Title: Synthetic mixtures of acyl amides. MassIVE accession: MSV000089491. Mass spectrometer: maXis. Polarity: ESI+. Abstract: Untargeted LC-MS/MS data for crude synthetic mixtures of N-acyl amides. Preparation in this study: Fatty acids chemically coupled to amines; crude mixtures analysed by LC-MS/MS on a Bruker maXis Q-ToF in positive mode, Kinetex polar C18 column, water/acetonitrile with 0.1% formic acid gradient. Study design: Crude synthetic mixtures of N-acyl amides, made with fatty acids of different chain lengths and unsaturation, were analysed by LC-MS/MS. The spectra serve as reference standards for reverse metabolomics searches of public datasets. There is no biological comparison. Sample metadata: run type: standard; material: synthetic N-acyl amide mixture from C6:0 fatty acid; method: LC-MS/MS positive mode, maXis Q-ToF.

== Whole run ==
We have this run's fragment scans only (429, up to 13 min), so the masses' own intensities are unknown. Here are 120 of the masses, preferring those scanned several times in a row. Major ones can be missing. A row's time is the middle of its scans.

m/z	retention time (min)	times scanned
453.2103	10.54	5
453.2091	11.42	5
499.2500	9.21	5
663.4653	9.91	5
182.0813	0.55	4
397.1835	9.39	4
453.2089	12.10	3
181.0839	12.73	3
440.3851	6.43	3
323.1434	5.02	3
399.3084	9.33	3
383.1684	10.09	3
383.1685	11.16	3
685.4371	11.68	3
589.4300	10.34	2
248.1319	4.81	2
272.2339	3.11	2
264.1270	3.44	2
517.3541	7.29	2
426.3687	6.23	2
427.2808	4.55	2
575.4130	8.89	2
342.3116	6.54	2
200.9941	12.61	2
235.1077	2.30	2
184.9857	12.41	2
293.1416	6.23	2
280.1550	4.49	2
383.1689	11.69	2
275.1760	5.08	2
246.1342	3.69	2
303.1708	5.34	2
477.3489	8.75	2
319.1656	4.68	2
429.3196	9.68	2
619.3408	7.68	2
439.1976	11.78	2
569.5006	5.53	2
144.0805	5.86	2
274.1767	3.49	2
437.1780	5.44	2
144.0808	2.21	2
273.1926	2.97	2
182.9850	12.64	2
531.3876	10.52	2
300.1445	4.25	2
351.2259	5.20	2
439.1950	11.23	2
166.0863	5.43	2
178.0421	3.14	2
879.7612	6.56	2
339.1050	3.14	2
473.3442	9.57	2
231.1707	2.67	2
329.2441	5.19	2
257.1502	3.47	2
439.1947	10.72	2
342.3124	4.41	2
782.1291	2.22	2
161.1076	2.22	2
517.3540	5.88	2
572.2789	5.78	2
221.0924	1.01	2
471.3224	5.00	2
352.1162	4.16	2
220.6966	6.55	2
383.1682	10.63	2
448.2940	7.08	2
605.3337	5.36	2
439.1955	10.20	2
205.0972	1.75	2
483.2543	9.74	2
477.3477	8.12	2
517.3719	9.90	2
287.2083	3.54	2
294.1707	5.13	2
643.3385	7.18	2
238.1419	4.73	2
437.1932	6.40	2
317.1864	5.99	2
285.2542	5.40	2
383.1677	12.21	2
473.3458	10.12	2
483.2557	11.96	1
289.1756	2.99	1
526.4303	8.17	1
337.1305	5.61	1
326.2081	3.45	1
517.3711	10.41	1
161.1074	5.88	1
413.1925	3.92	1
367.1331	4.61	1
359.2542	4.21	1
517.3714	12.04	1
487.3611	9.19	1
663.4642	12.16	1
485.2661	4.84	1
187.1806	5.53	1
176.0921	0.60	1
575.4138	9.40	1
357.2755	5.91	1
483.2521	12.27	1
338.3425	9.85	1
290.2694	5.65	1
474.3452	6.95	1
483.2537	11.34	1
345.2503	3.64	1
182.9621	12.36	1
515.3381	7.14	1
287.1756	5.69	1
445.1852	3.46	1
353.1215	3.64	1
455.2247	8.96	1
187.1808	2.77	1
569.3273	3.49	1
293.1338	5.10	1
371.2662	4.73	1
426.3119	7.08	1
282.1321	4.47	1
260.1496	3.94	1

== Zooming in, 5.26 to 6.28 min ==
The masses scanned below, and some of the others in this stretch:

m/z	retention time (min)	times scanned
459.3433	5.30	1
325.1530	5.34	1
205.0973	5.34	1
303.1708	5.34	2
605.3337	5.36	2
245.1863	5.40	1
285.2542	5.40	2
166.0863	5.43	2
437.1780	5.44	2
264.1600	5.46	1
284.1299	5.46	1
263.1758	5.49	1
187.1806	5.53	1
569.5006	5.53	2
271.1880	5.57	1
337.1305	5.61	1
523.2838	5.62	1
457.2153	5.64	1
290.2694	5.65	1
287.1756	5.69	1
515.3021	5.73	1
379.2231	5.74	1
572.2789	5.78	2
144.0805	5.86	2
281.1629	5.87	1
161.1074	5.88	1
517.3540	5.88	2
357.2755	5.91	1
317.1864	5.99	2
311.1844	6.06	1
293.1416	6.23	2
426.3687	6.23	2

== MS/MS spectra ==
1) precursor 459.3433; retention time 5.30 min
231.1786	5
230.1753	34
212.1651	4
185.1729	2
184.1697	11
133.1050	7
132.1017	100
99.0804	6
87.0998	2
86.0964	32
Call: The ion is C24H47N2O6+. Class: Carboxylic acids and derivatives.
Peaks:
  86.0964 C5H12N+
  99.0804 C6H11O+
  132.1017 C6H14NO2+
  184.1697 C11H22NO+
  212.1651 C12H22NO2+
  230.1753 C12H24NO3+

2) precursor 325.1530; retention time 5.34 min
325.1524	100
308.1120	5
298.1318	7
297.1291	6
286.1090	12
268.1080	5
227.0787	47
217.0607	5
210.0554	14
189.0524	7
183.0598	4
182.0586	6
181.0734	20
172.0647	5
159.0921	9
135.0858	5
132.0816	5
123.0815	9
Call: C17H22N2NaO3+; most likely C17H22N2O3 as [M+Na]+. No structure assigned.
Ranked candidates for C17H22N2O3 [M+Na]+:
  CC(C)C(C)C(=O)NC(Cc1c[nH]c2ccccc12)C(=O)O (4%)
  3-(1H-indol-3-yl)-2-(2-methylpentanoylamino)propanoic acid, CCCC(C)C(=O)NC(Cc1c[nH]c2ccccc12)C(=O)O (4%)
  2-(hexanoylamino)-3-(1H-indol-3-yl)propanoic acid, CCCCCC(=O)NC(Cc1c[nH]c2ccccc12)C(=O)O (in silico) (3%)
  other (89%)
Peaks:
  132.0816 C9H10N+
  159.0921 C10H11N2+
  181.0734 C10H10N2Na+
  189.0524 C9H10NaO3+
  217.0607 C11H9N2O3+
  227.0787 C11H12N2NaO2+
  325.1524 C17H22N2NaO3+ precursor

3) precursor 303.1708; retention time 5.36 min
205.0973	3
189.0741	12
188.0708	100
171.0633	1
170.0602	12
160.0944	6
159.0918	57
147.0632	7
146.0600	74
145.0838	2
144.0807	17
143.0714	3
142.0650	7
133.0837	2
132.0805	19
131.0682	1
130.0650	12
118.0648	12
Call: Appears at about the same time as scan 2, and the two masses fit one molecule, C17H22N2O3, as [M+Na]+ there and [M+H]+ here. So this ion is probably C17H23N2O3+.
Peaks:
  118.0648 C8H8N+
  130.0650 C9H8N+
  132.0805 C9H10N+
  142.0650 C10H8N+
  144.0807 C10H10N+
  146.0600 C9H8NO+
  159.0918 C10H11N2+
  170.0602 C11H8NO+
  188.0708 C11H10NO2+

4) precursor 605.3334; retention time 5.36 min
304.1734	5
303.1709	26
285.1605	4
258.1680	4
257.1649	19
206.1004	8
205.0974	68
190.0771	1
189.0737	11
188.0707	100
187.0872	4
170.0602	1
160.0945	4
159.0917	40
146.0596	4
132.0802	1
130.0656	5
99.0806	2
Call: Comes out with scan 2, and together they fit one molecule, C17H22N2O3, as [M+Na]+ there and [2M+H]+ here. The ion is then C34H45N4O6+.
Ranked candidates for C17H22N2O3 [2M+H]+:
  2-(hexanoylamino)-3-(1H-indol-3-yl)propanoic acid, CCCCCC(=O)NC(Cc1c[nH]c2ccccc12)C(=O)O (in silico) (7%)
  3-(1H-indol-3-yl)-2-(4-methylpentanoylamino)propanoic acid, CC(C)CCC(=O)NC(Cc1c[nH]c2ccccc12)C(=O)O (in silico) (5%)
  3-(1H-indol-3-yl)-2-(3-methylpentanoylamino)propanoic acid, CCC(C)CC(=O)NC(Cc1c[nH]c2ccccc12)C(=O)O (4%)
  other (84%)
Peaks:
  130.0656 C9H8N+
  146.0596 C9H8NO+
  159.0917 C10H11N2+
  188.0707 C11H10NO2+
  205.0974 C11H13N2O2+
  257.1649 C16H21N2O+
  285.1605 C17H21N2O2+
  303.1709 C17H23N2O3+

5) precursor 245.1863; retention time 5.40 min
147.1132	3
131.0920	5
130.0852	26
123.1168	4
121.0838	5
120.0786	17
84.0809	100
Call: C12H25N2O3+; most likely C12H24N2O3 as [M+H]+. No structure assigned. Class: Carboxylic acids and derivatives.
Ranked candidates for C12H24N2O3 [M+H]+:
  6-amino-2-(hexanoylamino)hexanoic acid, CCCCCC(=O)NC(CCCCN)C(=O)O (15%)
  2-amino-6-(hexanoylamino)hexanoic acid, CCCCCC(=O)NCCCCC(N)C(=O)O (3%)
  other (82%)
Peaks:
  84.0809 C5H10N+

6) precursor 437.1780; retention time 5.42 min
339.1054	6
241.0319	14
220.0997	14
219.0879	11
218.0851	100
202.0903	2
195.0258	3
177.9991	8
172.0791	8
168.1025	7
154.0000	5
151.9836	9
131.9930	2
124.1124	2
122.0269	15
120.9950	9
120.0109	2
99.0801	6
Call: Tentatively CCCCCC(=O)NC(CSSCC(NC(=O)CCCCC)C(=O)O)C(=O)O (C18H32N2O6S2, [M+H]+). Class: Carboxylic acids and derivatives.
Ranked candidates for C18H32N2O6S2 [M+H]+:
  CCCCCC(=O)NC(CSSCC(NC(=O)CCCCC)C(=O)O)C(=O)O (65%)
  CC(C)(C)CC(=O)NC(CSSCC(NC(=O)CC(C)(C)C)C(=O)O)C(=O)O (4%)
  other (31%)
Peaks:
  99.0801 C6H11O+
  120.9950 C3H5O3S+
  122.0269 C3H8NO2S+
  151.9836 C3H6NO2S2+
  154.0000 C3H8NO2S2+
  168.1025 C9H14NO2+
  172.0791 C8H14NOS+
  177.9991 C5H8NO2S2+
  218.0851 C9H16NO3S+
  220.0997 C9H18NO3S+
  241.0319 C6H13N2O4S2+
  339.1054 C12H23N2O5S2+

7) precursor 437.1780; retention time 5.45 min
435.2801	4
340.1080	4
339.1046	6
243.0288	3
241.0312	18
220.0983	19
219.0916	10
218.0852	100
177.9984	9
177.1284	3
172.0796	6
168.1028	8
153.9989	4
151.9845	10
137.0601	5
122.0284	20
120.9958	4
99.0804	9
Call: Tentatively CCCCCC(=O)NC(CSSCC(NC(=O)CCCCC)C(=O)O)C(=O)O (C18H32N2O6S2, [M+H]+). Class: Carboxylic acids and derivatives.
Ranked candidates for C18H32N2O6S2 [M+H]+:
  CCCCCC(=O)NC(CSSCC(NC(=O)CCCCC)C(=O)O)C(=O)O (65%)
  CC(C)(C)CC(=O)NC(CSSCC(NC(=O)CC(C)(C)C)C(=O)O)C(=O)O (4%)
  other (31%)
Peaks:
  99.0804 C6H11O+
  120.9958 C3H5O3S+
  137.0601 C8H9O2+
  168.1028 C9H14NO2+
  172.0796 C8H14NOS+
  177.9984 C5H8NO2S2+
  218.0852 C9H16NO3S+
  219.0916 C15H11N2+
  241.0312 C6H13N2O4S2+
  339.1046 C12H23N2O5S2+

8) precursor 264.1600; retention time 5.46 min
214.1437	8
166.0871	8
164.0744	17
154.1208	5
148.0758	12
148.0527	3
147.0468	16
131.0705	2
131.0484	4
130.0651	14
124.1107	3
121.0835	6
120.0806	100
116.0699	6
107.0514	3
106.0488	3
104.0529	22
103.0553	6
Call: C15H22NO3+; most likely C15H21NO3 as [M+H]+. No structure assigned. Class: Carboxylic acids and derivatives.
Peaks:
  116.0699 C5H10NO2+
  120.0806 C8H10N+
  130.0651 C9H8N+
  131.0484 C9H7O+
  148.0758 C9H10NO+
  166.0871 C9H12NO2+
  214.1437 C11H20NO3+

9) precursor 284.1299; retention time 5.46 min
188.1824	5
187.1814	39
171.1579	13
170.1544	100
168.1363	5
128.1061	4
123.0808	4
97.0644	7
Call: Tentative composition C12H23NNaO3S+. This ion alone may not settle the call.
Peaks:
  97.0644 C6H9O+
  123.0808 C8H11O+
  168.1363 C8H19NNaO+
  170.1544 C10H20NO+

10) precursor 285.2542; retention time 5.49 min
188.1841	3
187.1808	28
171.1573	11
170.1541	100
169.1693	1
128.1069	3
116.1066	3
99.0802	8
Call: C16H33N2O2+; most likely C16H32N2O2 as [M+H]+. No structure assigned. Class: Fatty Acyls.
Ranked candidates for C16H32N2O2 [M+H]+:
  N-[4-(hexanoylamino)butyl]hexanamide, CCCCCC(=O)NCCCCNC(=O)CCCCC (17%)
  other (83%)
Peaks:
  99.0802 C6H11O+
  170.1541 C10H20NO+
  187.1808 C10H23N2O+

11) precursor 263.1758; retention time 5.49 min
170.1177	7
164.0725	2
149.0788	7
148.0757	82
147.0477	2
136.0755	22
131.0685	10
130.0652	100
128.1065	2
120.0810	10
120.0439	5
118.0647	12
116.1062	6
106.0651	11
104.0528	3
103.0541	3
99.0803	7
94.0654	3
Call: C15H23N2O2+; most likely C15H22N2O2 as [M+H]+. No structure assigned. Class: Organooxygen compounds.
Ranked candidates for C15H22N2O2 [M+H]+:
  CCCCCC(=O)NCCC(=O)c1ccccc1N (in silico) (20%)
  other (80%)
Peaks:
  99.0803 C6H11O+
  106.0651 C7H8N+
  116.1062 C6H14NO+
  118.0647 C8H8N+
  120.0439 C7H6NO+
  120.0810 C8H10N+
  130.0652 C9H8N+
  136.0755 C8H10NO+
  148.0757 C9H10NO+
  170.1177 C9H16NO2+

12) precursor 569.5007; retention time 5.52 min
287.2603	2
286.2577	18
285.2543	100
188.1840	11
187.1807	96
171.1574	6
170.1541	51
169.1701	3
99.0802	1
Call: The ion at 285.2543 would be the monomer if this is a proton-bound dimer. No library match. Tentative formulas, best first: C32H65N4O4+ 0.10. Small ions: 170.1541 C10H20NO+.

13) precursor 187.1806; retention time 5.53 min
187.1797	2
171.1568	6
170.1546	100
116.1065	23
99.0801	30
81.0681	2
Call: The ion is C10H23N2O+. Class: Carboximidic acids and derivatives.
Peaks:
  99.0801 C6H11O+
  116.1065 C6H14NO+
  170.1546 C10H20NO+
  187.1797 C10H23N2O+ precursor

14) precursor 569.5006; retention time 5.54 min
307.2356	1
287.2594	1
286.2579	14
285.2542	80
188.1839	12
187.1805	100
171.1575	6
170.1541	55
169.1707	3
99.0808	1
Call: The ion at 285.2542 would be the monomer if this is a proton-bound dimer. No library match. Tentative formulas, best first: C32H65N4O4+ 0.15. Small ions: 170.1541 C10H20NO+.

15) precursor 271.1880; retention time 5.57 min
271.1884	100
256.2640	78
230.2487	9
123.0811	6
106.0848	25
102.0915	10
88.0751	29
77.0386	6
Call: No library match. Formula: undetermined.

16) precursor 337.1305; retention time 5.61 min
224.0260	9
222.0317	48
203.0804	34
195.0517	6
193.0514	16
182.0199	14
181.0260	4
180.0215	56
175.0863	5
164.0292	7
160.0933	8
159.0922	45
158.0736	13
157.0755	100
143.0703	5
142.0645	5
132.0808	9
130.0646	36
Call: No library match. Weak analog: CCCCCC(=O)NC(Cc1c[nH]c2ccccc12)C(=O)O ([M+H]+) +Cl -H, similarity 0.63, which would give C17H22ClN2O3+. Formula: undetermined. Small ions: 159.0922 C10H11N2+, 157.0755 C10H9N2+, 132.0808 C9H10N+, 130.0646 C9H8N+.

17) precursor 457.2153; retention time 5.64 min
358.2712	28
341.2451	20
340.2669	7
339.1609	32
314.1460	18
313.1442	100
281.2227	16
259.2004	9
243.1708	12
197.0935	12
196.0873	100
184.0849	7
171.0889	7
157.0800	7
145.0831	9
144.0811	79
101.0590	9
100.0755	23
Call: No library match. Formula: undetermined. Small ions: 144.0811 C10H10N+, 100.0755 C5H10NO+.

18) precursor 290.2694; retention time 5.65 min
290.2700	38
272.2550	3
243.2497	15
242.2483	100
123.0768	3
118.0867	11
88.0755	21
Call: Tentative composition C16H36NO3+.
Ranked candidates for C16H36NO3 [M]+:
  dodecyl-hydroxy-bis(2-hydroxyethyl)azanium, CCCCCCCCCCCC[N+](O)(CCO)CCO (43%)
  other (57%)
Peaks:
  88.0755 C4H10NO+
  118.0867 C5H12NO2+
  242.2483 C15H32NO+
  290.2700 C16H36NO3+ precursor

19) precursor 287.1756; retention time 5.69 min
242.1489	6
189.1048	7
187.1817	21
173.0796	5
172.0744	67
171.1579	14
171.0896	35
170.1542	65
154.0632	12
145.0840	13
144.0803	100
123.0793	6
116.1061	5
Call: C17H23N2O2+; most likely C17H22N2O2 as [M+H]+. No structure assigned.

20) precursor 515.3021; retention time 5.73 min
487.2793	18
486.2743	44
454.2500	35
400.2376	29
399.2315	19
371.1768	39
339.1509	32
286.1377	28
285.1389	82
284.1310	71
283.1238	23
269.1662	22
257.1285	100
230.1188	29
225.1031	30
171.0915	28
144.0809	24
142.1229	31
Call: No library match. Formula: undetermined. Small ions: 171.0915 C11H11N2+, 144.0809 C10H10N+, 142.1229 C8H16NO+.

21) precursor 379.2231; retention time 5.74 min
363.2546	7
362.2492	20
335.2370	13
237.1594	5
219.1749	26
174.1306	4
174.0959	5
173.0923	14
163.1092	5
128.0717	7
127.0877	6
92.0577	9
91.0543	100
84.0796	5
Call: C20H31N2O5+; most likely C20H30N2O5 as [M+H]+. No structure assigned.
Peaks:
  91.0543 C7H7+
  173.0923 C7H13N2O3+
  219.1749 C15H23O+
  237.1594 C13H21N2O2+

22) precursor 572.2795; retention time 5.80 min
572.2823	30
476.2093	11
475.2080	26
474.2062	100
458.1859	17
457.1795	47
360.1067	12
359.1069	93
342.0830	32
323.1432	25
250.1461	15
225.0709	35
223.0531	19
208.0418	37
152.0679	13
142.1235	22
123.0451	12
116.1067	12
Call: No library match. Formula: undetermined. Small ions: 116.1067 C6H14NO+.

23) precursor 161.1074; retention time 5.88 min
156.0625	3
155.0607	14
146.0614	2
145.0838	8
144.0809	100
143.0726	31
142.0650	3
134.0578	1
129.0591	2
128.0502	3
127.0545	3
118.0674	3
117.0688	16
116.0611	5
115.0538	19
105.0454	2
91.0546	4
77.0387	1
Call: Likely Tryptamine, NCCc1c[nH]c2ccccc12 (C10H12N2, [M+H]+). Class: Indoles and derivatives.
Ranked candidates for C10H12N2 [M+H]+:
  Tryptamine, NCCc1c[nH]c2ccccc12 (83%)
  other (17%)
Peaks:
  115.0538 C9H7+
  143.0726 C10H9N+•
  144.0809 C10H10N+

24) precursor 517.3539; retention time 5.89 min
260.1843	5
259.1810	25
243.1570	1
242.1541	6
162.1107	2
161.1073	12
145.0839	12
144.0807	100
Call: The ion is C32H45N4O2+. Class: Indoles and derivatives.
Peaks:
  144.0807 C10H10N+
  161.1073 C10H13N2+
  242.1541 C16H20NO+
  259.1810 C16H23N2O+

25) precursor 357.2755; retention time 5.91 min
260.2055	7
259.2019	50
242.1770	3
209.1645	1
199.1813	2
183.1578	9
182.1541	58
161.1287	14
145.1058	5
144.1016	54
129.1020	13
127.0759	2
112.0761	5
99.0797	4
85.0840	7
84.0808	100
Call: Likely methyl 2,6-bis(hexanoylamino)hexanoate, CCCCCC(=O)NCCCCC(NC(=O)CCCCC)C(=O)OC (C19H36N2O4, [M+H]+). Class: Carboxylic acids and derivatives.
Ranked candidates for C19H36N2O4 [M+H]+:
  methyl 2,6-bis(hexanoylamino)hexanoate, CCCCCC(=O)NCCCCC(NC(=O)CCCCC)C(=O)OC (75%)
  other (25%)
Peaks:
  84.0808 C5H10N+
  99.0797 C6H11O+
  112.0761 C6H10NO+
  129.1020 C6H13N2O+
  144.1016 C7H14NO2+
  161.1287 C7H17N2O2+
  182.1541 C11H20NO+
  259.2019 C13H27N2O3+

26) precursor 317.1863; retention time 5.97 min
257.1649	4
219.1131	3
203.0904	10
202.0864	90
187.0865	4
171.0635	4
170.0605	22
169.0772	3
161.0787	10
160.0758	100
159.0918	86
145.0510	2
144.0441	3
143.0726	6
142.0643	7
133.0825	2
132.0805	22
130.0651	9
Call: Level 3: related to the [M+H]+ ion of a known compound, CCCCCC(=O)NC(Cc1c[nH]c2ccccc12)C(=O)O, with +CH2 (+14.0157 Da). Likely C18H24N2O3, observed as [M+H]+. Likely change: one more CH2 (methylated form or homolog).
Peaks:
  130.0651 C9H8N+
  132.0805 C9H10N+
  142.0643 C10H8N+
  159.0918 C10H11N2+
  160.0758 C10H10NO+
  170.0605 C11H8NO+
  187.0865 C11H11N2O+
  202.0864 C12H12NO2+
  219.1131 C12H15N2O2+
  257.1649 C16H21N2O+

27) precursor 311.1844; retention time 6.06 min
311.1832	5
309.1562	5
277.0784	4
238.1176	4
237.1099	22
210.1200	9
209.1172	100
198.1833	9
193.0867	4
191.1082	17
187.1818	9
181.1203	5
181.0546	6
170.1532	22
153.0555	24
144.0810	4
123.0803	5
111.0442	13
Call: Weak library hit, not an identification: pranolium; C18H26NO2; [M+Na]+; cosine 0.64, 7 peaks. Formula: undetermined. Small ions: 111.0442 C6H7O2+.

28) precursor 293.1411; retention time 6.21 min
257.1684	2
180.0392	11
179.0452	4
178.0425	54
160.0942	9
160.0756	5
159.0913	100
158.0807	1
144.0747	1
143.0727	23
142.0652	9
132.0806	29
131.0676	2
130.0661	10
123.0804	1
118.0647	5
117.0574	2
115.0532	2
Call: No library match. Tentative formulas, best first: C16H22ClN2O+ 0.35. Small ions: 159.0913 C10H11N2+, 142.0652 C10H8N+, 132.0806 C9H10N+.

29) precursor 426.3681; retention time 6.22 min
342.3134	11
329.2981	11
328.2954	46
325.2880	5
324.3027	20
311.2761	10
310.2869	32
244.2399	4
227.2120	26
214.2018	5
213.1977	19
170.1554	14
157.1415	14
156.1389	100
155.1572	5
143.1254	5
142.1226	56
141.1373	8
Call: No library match. Formula: undetermined. Small ions: 156.1389 C9H18NO+, 142.1226 C8H16NO+.

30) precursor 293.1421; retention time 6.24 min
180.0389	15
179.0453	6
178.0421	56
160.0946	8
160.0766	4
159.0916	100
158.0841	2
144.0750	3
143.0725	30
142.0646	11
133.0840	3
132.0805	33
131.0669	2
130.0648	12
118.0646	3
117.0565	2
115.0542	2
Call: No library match. Tentative formulas, best first: C16H22ClN2O+ 0.82. If right, neutral C16H21ClN2O, [M+H]+. Assuming C16H22ClN2O+: assigned ions: 178.0421 C10H9ClN+, 159.0916 C10H11N2+, 142.0646 C10H8N+, 132.0805 C9H10N+, 130.0648 C9H8N+.

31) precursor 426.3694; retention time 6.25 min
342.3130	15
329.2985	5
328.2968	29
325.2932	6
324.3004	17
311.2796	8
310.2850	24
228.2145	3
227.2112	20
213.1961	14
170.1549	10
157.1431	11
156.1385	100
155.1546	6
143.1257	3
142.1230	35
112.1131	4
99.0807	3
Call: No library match. Tentative formulas, best first: C24H48N3O3+ 0.43. Small ions: 156.1385 C9H18NO+, 155.1546 C9H19N2+, 142.1230 C8H16NO+.

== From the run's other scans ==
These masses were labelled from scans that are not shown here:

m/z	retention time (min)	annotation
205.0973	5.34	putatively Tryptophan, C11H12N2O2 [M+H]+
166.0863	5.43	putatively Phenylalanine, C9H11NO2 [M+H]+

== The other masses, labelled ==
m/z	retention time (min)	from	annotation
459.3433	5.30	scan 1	C24H47N2O6+
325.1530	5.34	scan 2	probably C17H22N2O3 [M+Na]+
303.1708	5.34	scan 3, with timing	probably [M+H]+ of the molecule that gives 325.1530 (C17H22N2O3)
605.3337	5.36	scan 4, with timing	probably [2M+H]+ of the molecule that gives 325.1530 (C17H22N2O3)
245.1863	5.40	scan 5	probably C12H24N2O3 [M+H]+
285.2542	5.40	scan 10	probably C16H32N2O2 [M+H]+
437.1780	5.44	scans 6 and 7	tentatively CCCCCC(=O)NC(CSSCC(NC(=O)CCCCC)C(=O)O)C(=O)O, C18H32N2O6S2 [M+H]+
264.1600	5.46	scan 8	probably C15H21NO3 [M+H]+
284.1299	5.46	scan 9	tentatively C12H23NNaO3S+
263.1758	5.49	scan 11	probably C15H22N2O2 [M+H]+
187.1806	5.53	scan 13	C10H23N2O+
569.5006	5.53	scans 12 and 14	unknown
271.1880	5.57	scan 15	unknown
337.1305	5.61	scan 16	unknown
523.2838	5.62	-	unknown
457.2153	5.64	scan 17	unknown
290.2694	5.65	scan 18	tentatively C16H36NO3+
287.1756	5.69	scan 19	probably C17H22N2O2 [M+H]+
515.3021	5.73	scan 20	unknown
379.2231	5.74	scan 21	probably C20H30N2O5 [M+H]+
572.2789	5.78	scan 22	unknown
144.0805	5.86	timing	probably [M+H-NH3]+ of the molecule that gives 161.1074 (likely Tryptamine)
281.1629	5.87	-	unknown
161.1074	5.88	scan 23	likely Tryptamine, C10H12N2 [M+H]+
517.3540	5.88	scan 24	C32H45N4O2+
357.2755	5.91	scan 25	likely methyl 2,6-bis(hexanoylamino)hexanoate, C19H36N2O4 [M+H]+
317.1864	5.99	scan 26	probably C18H24N2O3 [M+H]+
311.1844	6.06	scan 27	unknown
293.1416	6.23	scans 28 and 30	unknown
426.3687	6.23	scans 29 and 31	unknown

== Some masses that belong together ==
- At 5.34 min, 3 masses probably come from one molecule, C17H22N2O3: 325.1530 [M+Na]+, 303.1708 [M+H]+ and 605.3337 [2M+H]+.
- At 5.88 min, 2 masses probably come from one molecule, likely Tryptamine (C10H12N2): 161.1074 [M+H]+ and 144.0805 [M+H-NH3]+.